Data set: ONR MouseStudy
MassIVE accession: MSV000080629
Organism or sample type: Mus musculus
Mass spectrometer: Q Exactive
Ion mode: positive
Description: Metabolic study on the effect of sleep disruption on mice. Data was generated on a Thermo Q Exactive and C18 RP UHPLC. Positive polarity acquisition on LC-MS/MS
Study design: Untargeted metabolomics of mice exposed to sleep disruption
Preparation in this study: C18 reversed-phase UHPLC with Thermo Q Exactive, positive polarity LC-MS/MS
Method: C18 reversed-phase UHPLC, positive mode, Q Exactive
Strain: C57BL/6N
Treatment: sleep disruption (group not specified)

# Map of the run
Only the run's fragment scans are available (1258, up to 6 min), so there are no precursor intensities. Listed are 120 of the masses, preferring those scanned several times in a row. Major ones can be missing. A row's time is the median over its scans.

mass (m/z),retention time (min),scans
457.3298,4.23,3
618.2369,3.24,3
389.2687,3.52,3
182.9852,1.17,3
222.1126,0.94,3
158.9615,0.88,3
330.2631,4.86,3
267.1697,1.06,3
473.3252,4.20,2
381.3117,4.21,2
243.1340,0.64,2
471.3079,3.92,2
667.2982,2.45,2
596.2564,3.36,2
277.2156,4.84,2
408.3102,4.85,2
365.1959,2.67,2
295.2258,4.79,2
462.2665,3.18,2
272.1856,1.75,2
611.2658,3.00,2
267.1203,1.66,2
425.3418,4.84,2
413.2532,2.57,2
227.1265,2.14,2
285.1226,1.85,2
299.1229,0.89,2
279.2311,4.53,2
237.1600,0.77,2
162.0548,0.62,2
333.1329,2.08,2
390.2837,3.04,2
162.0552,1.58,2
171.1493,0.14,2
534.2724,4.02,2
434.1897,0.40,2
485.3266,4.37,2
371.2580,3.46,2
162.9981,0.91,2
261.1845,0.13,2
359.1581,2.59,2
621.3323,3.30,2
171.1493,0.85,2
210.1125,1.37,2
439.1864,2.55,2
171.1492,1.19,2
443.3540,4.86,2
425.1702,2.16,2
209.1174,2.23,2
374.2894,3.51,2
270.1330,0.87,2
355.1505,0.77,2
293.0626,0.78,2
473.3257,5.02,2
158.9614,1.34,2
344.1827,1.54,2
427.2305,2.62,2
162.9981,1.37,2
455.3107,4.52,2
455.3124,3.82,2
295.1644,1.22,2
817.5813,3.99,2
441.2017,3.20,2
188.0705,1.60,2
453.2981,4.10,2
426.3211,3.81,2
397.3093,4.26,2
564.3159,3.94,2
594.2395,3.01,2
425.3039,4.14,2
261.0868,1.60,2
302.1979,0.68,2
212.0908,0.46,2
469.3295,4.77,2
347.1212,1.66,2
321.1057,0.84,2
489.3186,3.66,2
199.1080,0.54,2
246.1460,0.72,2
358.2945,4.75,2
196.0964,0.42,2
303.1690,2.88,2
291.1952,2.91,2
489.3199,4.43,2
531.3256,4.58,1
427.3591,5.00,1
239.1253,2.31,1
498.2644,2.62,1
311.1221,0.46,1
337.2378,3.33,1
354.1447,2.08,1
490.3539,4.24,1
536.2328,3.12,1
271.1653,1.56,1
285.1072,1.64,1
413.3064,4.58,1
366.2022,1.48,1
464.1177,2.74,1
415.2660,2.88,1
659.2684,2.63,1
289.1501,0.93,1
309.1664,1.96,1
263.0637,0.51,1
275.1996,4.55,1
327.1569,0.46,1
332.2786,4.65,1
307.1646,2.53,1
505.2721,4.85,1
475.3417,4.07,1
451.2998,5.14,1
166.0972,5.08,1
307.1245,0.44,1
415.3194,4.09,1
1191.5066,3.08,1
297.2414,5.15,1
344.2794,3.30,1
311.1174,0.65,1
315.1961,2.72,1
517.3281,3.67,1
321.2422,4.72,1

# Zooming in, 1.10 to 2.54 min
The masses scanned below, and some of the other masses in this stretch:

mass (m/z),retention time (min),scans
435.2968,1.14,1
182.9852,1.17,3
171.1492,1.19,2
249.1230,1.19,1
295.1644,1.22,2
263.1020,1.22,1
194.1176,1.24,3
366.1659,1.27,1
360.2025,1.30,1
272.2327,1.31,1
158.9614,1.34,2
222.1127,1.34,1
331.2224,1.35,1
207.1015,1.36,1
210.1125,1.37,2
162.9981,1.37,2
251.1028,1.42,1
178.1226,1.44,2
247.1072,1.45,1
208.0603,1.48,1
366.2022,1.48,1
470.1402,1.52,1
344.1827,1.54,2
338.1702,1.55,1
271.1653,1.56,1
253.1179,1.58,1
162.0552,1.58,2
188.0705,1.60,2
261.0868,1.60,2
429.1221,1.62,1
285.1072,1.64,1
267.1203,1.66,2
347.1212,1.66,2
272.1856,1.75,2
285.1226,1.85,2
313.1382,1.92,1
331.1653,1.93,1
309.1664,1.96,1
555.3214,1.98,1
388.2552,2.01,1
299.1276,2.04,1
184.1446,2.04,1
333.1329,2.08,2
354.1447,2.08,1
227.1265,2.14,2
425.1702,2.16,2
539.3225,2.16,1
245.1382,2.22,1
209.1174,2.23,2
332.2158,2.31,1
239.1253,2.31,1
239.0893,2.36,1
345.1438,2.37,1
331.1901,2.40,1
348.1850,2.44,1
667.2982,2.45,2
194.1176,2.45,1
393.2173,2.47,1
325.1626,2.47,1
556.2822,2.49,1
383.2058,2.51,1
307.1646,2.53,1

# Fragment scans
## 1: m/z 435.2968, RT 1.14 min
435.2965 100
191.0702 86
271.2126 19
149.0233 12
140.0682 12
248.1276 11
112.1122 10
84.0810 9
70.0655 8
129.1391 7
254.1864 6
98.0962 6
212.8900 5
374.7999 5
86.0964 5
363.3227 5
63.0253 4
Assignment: Best ion formula, uncertain: C23H39N4O4+. A better scan would help confirm this.
Fragment ions:
  435.2965 C23H39N4O4+ precursor
  271.2126 C13H27N4O2+ (C10H12O2 lost)
  254.1864 C13H24N3O2+ (C10H15NO2 lost)
  248.1276 C14H18NO3+ (C9H21N3O lost)
  191.0702 C11H11O3+
  149.0233 C8H5O3+
  129.1391 C7H17N2+
  112.1122 C7H14N+
  98.0962 C6H12N+
  86.0964 C5H12N+
  84.0810 C5H10N+
  70.0655 C4H8N+

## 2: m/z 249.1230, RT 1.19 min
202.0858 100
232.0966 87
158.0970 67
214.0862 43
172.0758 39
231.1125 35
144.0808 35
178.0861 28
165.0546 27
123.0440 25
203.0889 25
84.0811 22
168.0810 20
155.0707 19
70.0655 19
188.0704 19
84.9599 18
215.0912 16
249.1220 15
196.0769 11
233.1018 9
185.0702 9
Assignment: Ion formula C13H17N2O3+; adduct and structure open.
Fragment ions:
  249.1220 C13H17N2O3+ precursor
  232.0966 C13H14NO3+ (NH3 lost)
  231.1125 C13H15N2O2+ (H2O lost)
  214.0862 C13H12NO2+ (H2O + NH3 lost)
  202.0858 C12H12NO2+ (CH5NO lost)
  196.0769 C13H10NO+ (2 H2O + NH3 lost)
  188.0704 C11H10NO2+ (C2H7NO lost)
  185.0702 C11H9N2O+
  178.0861 C10H12NO2+ (C3H5NO lost)
  172.0758 C11H10NO+ (C2H7NO2 lost)
  168.0810 C12H10N+
  165.0546 C9H9O3+ (C4H8N2 lost)
  158.0970 C11H12N+ (C2H5NO3 lost)
  155.0707 C8H11O3+ (C5H6N2 lost)
  144.0808 C10H10N+ (C3H7NO3 lost)
  123.0440 C7H7O2+ (C6H10N2O lost)
  84.0811 C5H10N+ (C8H7NO3 lost)
  70.0655 C4H8N+ (C9H9NO3 lost)

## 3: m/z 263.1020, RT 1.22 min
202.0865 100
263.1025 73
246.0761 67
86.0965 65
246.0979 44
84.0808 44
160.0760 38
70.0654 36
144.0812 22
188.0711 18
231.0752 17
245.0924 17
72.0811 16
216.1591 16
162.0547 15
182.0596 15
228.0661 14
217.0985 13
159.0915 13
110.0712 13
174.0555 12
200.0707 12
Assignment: Likely formula C13H14N2O4 ([M+H]+, ion C13H15N2O4+).
Fragment ions:
  263.1025 C13H15N2O4+ precursor
  246.0761 C13H12NO4+ (NH3 lost)
  245.0924 C13H13N2O3+ (H2O lost)
  231.0752 C12H11N2O3+ (CH4O lost)
  228.0661 C13H10NO3+ (H2O + NH3 lost)
  202.0865 C12H12NO2+ (CH3NO2 lost)
  200.0707 C12H10NO2+ (CH5NO2 lost)
  188.0711 C11H10NO2+ (C2H5NO2 lost)
  182.0596 C12H8NO+
  174.0555 C10H8NO2+ (C3H7NO2 lost)
  162.0547 C9H8NO2+ (C4H7NO2 lost)
  160.0760 C10H10NO+ (C3H5NO3 lost)
  159.0915 C10H11N2+ (C3H4O4 lost)
  144.0812 C10H10N+ (C3H5NO4 lost)
  84.0808 C5H10N+ (C8H5NO4 lost)
  72.0811 C4H10N+ (C9H5NO4 lost)
  70.0654 C4H8N+ (C9H7NO4 lost)

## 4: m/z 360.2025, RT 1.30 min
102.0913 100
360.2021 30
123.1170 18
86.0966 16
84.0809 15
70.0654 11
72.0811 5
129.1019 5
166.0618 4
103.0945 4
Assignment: Likely formula C17H29NO7 ([M+H]+, ion C17H30NO7+).
Fragment ions:
  360.2021 C17H30NO7+ precursor
  123.1170 C9H15+
  102.0913 C5H12NO+
  86.0966 C5H12N+
  84.0809 C5H10N+
  72.0811 C4H10N+
  70.0654 C4H8N+
Structure candidates for C17H29NO7 [M+H]+, most likely first:
  CC1(C)CC(OC(=O)CC(CC(=O)O)C(=O)O)CC(C)(C)N1CCO (in silico): 0.13
  none of these: 0.87

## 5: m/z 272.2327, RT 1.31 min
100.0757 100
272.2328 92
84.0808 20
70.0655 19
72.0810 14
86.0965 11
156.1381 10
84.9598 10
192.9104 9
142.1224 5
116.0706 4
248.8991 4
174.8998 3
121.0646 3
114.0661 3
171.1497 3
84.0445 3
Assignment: Ion formula C14H30N3O2+; adduct and structure open.
Fragment ions:
  272.2328 C14H30N3O2+ precursor
  156.1381 C9H18NO+ (C5H12N2O lost)
  142.1224 C8H16NO+ (C6H14N2O lost)
  116.0706 C5H10NO2+ (C9H20N2 lost)
  100.0757 C5H10NO+ (C9H20N2O lost)
  86.0965 C5H12N+ (C9H18N2O2 lost)
  84.0808 C5H10N+ (C9H20N2O2 lost)
  72.0810 C4H10N+
  70.0655 C4H8N+

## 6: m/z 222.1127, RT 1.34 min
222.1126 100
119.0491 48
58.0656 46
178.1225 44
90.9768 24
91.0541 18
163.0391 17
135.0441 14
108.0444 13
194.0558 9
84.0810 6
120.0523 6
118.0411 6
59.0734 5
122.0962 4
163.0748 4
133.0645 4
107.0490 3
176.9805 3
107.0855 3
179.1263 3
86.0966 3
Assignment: Ion formula C12H16NO3+; adduct and structure open.
Fragment ions:
  222.1126 C12H16NO3+ precursor
  178.1225 C11H16NO+ (CO2 lost)
  163.0748 C10H11O2+ (C2H5NO lost)
  163.0391 C9H7O3+ (C3H9N lost)
  135.0441 C8H7O2+ (C4H9NO lost)
  133.0645 C9H9O+ (C3H7NO2 lost)
  122.0962 C8H12N+ (C4H4O3 lost)
  119.0491 C8H7O+ (C4H9NO2 lost)
  118.0411 C8H6O+•
  108.0444 C6H6NO+ (C6H10O2 lost)
  107.0855 C8H11+ (C4H5NO3 lost)
  107.0490 C7H7O+ (C5H9NO2 lost)
  91.0541 C7H7+ (C5H9NO3 lost)
  86.0966 C5H12N+ (C7H4O3 lost)
  84.0810 C5H10N+ (C7H6O3 lost)
  58.0656 C3H8N+ (C9H8O3 lost)
Structure candidates for C12H16NO3 [M]+, most likely first:
  C[N+](C)(C)CC(=O)c1ccc(C(=O)O)cc1 (in silico): 0.09
  C[N+](C)(C)C(C(=O)O)C(=O)c1ccccc1 (in silico): 0.07
  none of these: 0.84

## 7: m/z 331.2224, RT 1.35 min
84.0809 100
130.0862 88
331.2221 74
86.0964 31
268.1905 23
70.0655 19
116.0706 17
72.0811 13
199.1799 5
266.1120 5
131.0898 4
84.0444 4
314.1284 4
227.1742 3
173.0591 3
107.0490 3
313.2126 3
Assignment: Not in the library, but it fragments like Lys-C8:0 (CCCCCCCC(=O)NC(CCCCN)C(=O)O) offset by +58.0055 = +C2H2O2. Formula C16H30N2O5, [M+H]+. The link is tentative.
Fragment ions:
  331.2221 C16H31N2O5+ precursor
  313.2126 C16H29N2O4+ (H2O lost)
  268.1905 C15H26NO3+ (CH5NO2 lost)
  130.0862 C6H12NO2+
  116.0706 C5H10NO2+
  86.0964 C5H12N+
  84.0809 C5H10N+
  84.0444 C4H6NO+
  72.0811 C4H10N+
  70.0655 C4H8N+

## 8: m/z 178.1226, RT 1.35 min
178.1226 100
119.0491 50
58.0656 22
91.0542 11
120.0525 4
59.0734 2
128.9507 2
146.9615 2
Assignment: Ion formula C11H16NO+; adduct and structure open.
Fragment ions:
  178.1226 C11H16NO+ precursor
  119.0491 C8H7O+ (C3H9N lost)
  91.0542 C7H7+ (C4H9NO lost)
  58.0656 C3H8N+ (C8H8O lost)
Structure candidates for C11H16NO [M]+, most likely first:
  (3-formylphenyl)methyl-trimethylazanium, C[N+](C)(C)Cc1cccc(C=O)c1: 0.18
  (2-formylphenyl)methyl-trimethylazanium, C[N+](C)(C)Cc1ccccc1C=O: 0.18
  trimethyl(phenacyl)azanium, C[N+](C)(C)CC(=O)c1ccccc1: 0.16
  (4-formylphenyl)methyl-trimethylazanium, C[N+](C)(C)Cc1ccc(C=O)cc1: 0.04
  none of these: 0.44

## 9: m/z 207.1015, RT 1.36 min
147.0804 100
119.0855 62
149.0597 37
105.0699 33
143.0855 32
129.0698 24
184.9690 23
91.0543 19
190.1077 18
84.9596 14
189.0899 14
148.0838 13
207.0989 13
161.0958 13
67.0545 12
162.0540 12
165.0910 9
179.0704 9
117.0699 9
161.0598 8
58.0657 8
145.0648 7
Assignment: Ion formula C12H15O3+; adduct and structure open.
Fragment ions:
  189.0899 C12H13O2+ (H2O lost)
  179.0704 C10H11O3+ (C2H4 lost)
  165.0910 C10H13O2+ (C2H2O lost)
  161.0958 C11H13O+ (CH2O2 lost)
  161.0598 C10H9O2+ (C2H6O lost)
  149.0597 C9H9O2+ (C3H6O lost)
  147.0804 C10H11O+ (C2H4O2 lost)
  145.0648 C10H9O+ (C2H6O2 lost)
  143.0855 C11H11+ (CH2O2 + H2O lost)
  129.0698 C10H9+ (C2H6O3 lost)
  119.0855 C9H11+ (C3H4O3 lost)
  117.0699 C9H9+ (C3H6O3 lost)
  105.0699 C8H9+ (C4H6O3 lost)
  91.0543 C7H7+ (C5H8O3 lost)
  67.0545 C5H7+ (C7H8O3 lost)

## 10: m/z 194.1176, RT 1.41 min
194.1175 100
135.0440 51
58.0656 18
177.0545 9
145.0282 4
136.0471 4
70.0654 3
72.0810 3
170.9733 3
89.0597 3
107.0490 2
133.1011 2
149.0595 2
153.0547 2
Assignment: Ion formula C11H16NO2+; adduct and structure open.
Fragment ions:
  194.1175 C11H16NO2+ precursor
  135.0440 C8H7O2+ (C3H9N lost)
  133.1011 C10H13+ (CH3NO2 lost)
  107.0490 C7H7O+ (C4H9NO lost)
  72.0810 C4H10N+ (C7H6O2 lost)
  70.0654 C4H8N+ (C7H8O2 lost)
  58.0656 C3H8N+ (C8H8O2 lost)
Structure candidates for C11H16NO2 [M]+, most likely first:
  (4-carboxyphenyl)methyl-trimethylazanium, C[N+](C)(C)Cc1ccc(C(=O)O)cc1: 0.15
  none of these: 0.85

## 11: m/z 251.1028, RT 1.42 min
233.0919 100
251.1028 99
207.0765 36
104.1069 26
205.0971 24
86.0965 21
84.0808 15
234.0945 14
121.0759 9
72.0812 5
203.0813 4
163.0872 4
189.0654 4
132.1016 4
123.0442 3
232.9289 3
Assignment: Ion formula C12H15N2O4+; adduct and structure open.
Fragment ions:
  251.1028 C12H15N2O4+ precursor
  233.0919 C12H13N2O3+ (H2O lost)
  207.0765 C10H11N2O3+ (C2H4O lost)
  205.0971 C11H13N2O2+ (CH2O2 lost)
  203.0813 C11H11N2O2+ (CH4O2 lost)
  163.0872 C9H11N2O+ (C3H4O3 lost)
  121.0759 C7H9N2+ (C5H6O4 lost)
  84.0808 C5H10N+ (C7H5NO4 lost)
  72.0812 C4H10N+ (C8H5NO4 lost)

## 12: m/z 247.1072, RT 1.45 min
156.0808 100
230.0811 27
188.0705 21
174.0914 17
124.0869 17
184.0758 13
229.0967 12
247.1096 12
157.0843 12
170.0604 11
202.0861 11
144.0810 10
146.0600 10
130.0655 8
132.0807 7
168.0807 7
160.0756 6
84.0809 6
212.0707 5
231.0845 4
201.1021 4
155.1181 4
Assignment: Likely formula C13H14N2O3 ([M+H]+, ion C13H15N2O3+).
Fragment ions:
  247.1096 C13H15N2O3+ precursor
  230.0811 C13H12NO3+ (NH3 lost)
  229.0967 C13H13N2O2+ (H2O lost)
  212.0707 C13H10NO2+ (H2O + NH3 lost)
  202.0861 C12H12NO2+ (CH3NO lost)
  201.1021 C12H13N2O+ (CH2O2 lost)
  188.0705 C11H10NO2+ (C2H5NO lost)
  184.0758 C12H10NO+ (CH5NO2 lost)
  174.0914 C11H12NO+ (C2H3NO2 lost)
  170.0604 C11H8NO+ (C2H7NO2 lost)
  168.0807 C12H10N+ (CH5NO3 lost)
  160.0756 C10H10NO+ (C3H5NO2 lost)
  156.0808 C11H10N+ (C2H5NO3 lost)
  146.0600 C9H8NO+ (C4H7NO2 lost)
  144.0810 C10H10N+ (C3H5NO3 lost)
  132.0807 C9H10N+ (C4H5NO3 lost)
  130.0655 C9H8N+ (C4H7NO3 lost)
  84.0809 C5H10N+ (C8H5NO3 lost)
Structure candidates for C13H14N2O3 [M+H]+, most likely first:
  O=C(O)C1Cc2c([nH]c3ccccc23)C(CO)N1: 0.43
  2-amino-5-(1H-indol-3-yl)-4-oxopentanoic acid, NC(CC(=O)Cc1c[nH]c2ccccc12)C(=O)O: 0.04
  none of these: 0.53

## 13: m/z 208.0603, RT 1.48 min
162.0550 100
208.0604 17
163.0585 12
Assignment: Ion formula C10H10NO4+; adduct and structure open.
Fragment ions:
  208.0604 C10H10NO4+ precursor
  162.0550 C9H8NO2+ (CH2O2 lost)

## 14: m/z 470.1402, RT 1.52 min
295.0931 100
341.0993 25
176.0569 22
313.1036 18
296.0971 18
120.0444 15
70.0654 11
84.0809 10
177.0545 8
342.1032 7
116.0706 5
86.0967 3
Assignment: Likely formula C20H19N7O7 ([M+H]+, ion C20H20N7O7+). Class: Carboxylic acids and derivatives.
Fragment ions:
  341.0993 C15H13N6O4+ (C5H7NO3 lost)
  177.0545 C10H9O3+
  176.0569 C7H6N5O+
  120.0444 C7H6NO+
  116.0706 C5H10NO2+
  84.0809 C5H10N+
  70.0654 C4H8N+
Structure candidates for C20H19N7O7 [M+H]+, most likely first:
  N=c1nc(O)c2nc(CN(C=O)c3ccc(C(=O)NC(CCC(=O)O)C(=O)O)cc3)cnc2[nH]1: 0.45
  none of these: 0.55

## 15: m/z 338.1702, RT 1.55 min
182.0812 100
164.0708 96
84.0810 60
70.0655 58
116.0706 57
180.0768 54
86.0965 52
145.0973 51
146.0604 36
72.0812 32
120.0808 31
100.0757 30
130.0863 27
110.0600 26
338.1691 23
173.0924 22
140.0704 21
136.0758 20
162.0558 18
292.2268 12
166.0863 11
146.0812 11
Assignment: Likely formula C16H23N3O5 ([M+H]+, ion C16H24N3O5+).
Fragment ions:
  338.1691 C16H24N3O5+ precursor
  182.0812 C9H12NO3+ (C7H12N2O2 lost)
  180.0768 C8H10N3O2+ (C8H14O3 lost)
  173.0924 C7H13N2O3+ (C9H11NO2 lost)
  166.0863 C9H12NO2+ (C7H12N2O3 lost)
  164.0708 C9H10NO2+ (C7H14N2O3 lost)
  162.0558 C9H8NO2+ (C7H16N2O3 lost)
  146.0812 C6H12NO3+ (C10H12N2O2 lost)
  146.0604 C9H8NO+ (C7H16N2O4 lost)
  145.0973 C6H13N2O2+ (C10H11NO3 lost)
  140.0704 C7H10NO2+ (C9H14N2O3 lost)
  136.0758 C8H10NO+
  130.0863 C6H12NO2+
  120.0808 C8H10N+
  116.0706 C5H10NO2+
  110.0600 C6H8NO+
  100.0757 C5H10NO+
  86.0965 C5H12N+
  84.0810 C5H10N+
  72.0812 C4H10N+
  70.0655 C4H8N+

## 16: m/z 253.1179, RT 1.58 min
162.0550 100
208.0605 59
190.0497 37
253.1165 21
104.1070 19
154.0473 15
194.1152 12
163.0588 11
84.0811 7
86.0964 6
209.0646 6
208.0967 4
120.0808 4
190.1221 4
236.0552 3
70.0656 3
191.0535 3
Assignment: Ion formula C12H17N2O4+; adduct and structure open.
Fragment ions:
  253.1165 C12H17N2O4+ precursor
  208.0967 C11H14NO3+ (CH3NO lost)
  208.0605 C10H10NO4+ (C2H7N lost)
  190.0497 C10H8NO3+
  162.0550 C9H8NO2+ (C3H9NO2 lost)
  120.0808 C8H10N+ (C4H7NO4 lost)
  86.0964 C5H12N+ (C7H5NO4 lost)
  84.0811 C5H10N+ (C7H7NO4 lost)

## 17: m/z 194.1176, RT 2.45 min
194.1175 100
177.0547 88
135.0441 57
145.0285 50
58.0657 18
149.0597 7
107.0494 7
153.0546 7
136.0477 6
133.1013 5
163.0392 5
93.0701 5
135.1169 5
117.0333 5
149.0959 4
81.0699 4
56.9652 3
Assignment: Best ion formula, uncertain: C11H16NO2+.

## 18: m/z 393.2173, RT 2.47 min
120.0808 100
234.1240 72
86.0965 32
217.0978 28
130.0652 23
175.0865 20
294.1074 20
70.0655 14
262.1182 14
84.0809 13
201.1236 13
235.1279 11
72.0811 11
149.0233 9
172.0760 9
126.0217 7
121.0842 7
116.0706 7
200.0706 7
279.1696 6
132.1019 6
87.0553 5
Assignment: Low-mass fragments fit 130.0652 C9H8N+, 120.0808 C8H10N+, 116.0706 C5H10NO2+, 87.0553 C3H7N2O+, 86.0965 C5H12N+, 84.0809 C5H10N+, 72.0811 C4H10N+, 70.0655 C4H8N+. Commonly read as 130.0652 (indole methylene), 120.0808 (phenylalanine immonium), 86.0965 (leucine or isoleucine immonium), though other structures fit. Ranked ion formulas (unconfirmed): C24H29N2O3+, score 0.47. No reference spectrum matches.

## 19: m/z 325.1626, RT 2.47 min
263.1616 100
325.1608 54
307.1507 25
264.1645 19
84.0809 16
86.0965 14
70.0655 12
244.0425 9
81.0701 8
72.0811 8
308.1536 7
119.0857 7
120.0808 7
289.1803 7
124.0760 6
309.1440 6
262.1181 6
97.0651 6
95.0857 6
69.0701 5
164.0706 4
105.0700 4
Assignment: Low-mass fragments fit 124.0760 C7H10NO+, 120.0808 C8H10N+, 119.0857 C9H11+, 97.0651 C6H9O+, 95.0857 C7H11+, 86.0965 C5H12N+, 84.0809 C5H10N+, 81.0701 C6H9+, 72.0811 C4H10N+, 70.0655 C4H8N+, 69.0701 C5H9+. Commonly read as 84.0809 (lysine or pipecolate immonium), though other structures fit. No confident formula. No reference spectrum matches.

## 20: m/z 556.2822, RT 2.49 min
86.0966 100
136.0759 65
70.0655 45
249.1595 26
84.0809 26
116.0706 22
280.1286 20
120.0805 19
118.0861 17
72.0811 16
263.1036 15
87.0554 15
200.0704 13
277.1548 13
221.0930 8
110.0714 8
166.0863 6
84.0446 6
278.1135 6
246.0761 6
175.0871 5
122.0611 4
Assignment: Low-mass fragments fit 136.0759 C8H10NO+, 120.0805 C8H10N+, 118.0861 C5H12NO2+, 116.0706 C5H10NO2+, 87.0554 C3H7N2O+, 86.0966 C5H12N+, 84.0809 C5H10N+, 84.0446 C4H6NO+, 72.0811 C4H10N+, 70.0655 C4H8N+. Commonly read as 136.0759 (tyrosine immonium), 120.0805 (phenylalanine immonium), 86.0966 (leucine or isoleucine immonium), though other structures fit. Ranked ion formulas (unconfirmed): C21H42N5O12+, score 0.09. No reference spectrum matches.

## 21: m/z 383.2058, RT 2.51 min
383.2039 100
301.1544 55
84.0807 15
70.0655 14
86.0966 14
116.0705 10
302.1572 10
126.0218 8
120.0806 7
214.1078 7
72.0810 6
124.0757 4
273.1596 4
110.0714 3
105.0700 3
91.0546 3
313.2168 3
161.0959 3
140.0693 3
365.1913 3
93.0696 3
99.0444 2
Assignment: Low-mass fragments fit 120.0806 C8H10N+, 116.0705 C5H10NO2+, 105.0700 C8H9+, 91.0546 C7H7+, 86.0966 C5H12N+, 84.0807 C5H10N+, 72.0810 C4H10N+, 70.0655 C4H8N+. Commonly read as 86.0966 (leucine or isoleucine immonium), 84.0807 (lysine or pipecolate immonium), 70.0655 (proline immonium), though other structures fit. No confident formula. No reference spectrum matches.

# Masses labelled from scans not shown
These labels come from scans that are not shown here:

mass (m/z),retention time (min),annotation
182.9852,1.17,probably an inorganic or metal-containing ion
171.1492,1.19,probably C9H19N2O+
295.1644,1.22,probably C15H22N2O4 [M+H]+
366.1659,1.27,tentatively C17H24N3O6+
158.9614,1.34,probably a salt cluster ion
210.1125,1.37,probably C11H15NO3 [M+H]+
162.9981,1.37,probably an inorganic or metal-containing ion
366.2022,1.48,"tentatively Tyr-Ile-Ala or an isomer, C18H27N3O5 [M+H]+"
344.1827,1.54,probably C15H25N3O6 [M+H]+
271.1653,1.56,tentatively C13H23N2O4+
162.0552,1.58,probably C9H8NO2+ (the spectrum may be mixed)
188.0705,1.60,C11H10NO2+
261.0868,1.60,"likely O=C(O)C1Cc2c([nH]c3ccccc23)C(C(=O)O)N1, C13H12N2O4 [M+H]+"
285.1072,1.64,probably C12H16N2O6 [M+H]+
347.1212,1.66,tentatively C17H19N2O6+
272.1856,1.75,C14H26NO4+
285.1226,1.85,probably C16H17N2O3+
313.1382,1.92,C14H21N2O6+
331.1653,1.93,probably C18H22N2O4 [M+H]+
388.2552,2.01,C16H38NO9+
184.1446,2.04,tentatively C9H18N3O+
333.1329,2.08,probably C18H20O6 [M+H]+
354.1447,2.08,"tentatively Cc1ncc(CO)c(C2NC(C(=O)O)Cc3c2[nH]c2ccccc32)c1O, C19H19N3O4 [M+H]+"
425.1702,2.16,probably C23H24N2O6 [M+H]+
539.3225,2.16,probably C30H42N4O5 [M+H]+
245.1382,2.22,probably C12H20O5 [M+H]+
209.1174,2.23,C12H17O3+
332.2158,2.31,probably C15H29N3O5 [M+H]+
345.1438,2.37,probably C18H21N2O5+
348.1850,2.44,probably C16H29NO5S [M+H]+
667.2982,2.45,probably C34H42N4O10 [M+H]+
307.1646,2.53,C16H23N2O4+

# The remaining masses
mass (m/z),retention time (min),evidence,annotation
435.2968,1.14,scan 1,tentatively C23H39N4O4+
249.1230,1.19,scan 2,C13H17N2O3+
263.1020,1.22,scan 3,probably C13H14N2O4 [M+H]+
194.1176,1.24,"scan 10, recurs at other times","C11H16NO2+ (perhaps background, or a peak's tail)"
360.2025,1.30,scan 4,probably C17H29NO7 [M+H]+
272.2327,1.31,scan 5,C14H30N3O2+
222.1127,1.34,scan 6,C12H16NO3+
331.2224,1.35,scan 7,probably C16H30N2O5 [M+H]+
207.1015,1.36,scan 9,C12H15O3+
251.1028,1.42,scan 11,C12H15N2O4+
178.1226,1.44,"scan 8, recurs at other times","C11H16NO+ (perhaps background, or a peak's tail)"
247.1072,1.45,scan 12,probably C13H14N2O3 [M+H]+
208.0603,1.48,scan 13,C10H10NO4+
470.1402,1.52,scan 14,probably C20H19N7O7 [M+H]+
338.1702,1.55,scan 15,probably C16H23N3O5 [M+H]+
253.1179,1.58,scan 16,C12H17N2O4+
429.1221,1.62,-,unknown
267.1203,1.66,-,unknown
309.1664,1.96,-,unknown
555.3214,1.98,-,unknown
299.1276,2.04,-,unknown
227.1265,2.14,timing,probably [M+H-H2O]+ of the molecule that gives 245.1382 (C12H20O5)
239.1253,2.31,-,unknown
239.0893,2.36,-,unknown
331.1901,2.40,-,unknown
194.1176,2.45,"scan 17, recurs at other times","tentatively C11H16NO2+ (perhaps background, or a peak's tail)"
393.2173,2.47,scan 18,unknown
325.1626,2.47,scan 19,unknown
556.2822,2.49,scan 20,unknown
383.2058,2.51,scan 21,unknown

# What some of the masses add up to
- At 2.22 min, 2 masses probably come from one molecule, C12H20O5: 245.1382 [M+H]+ and 227.1265 [M+H-H2O]+.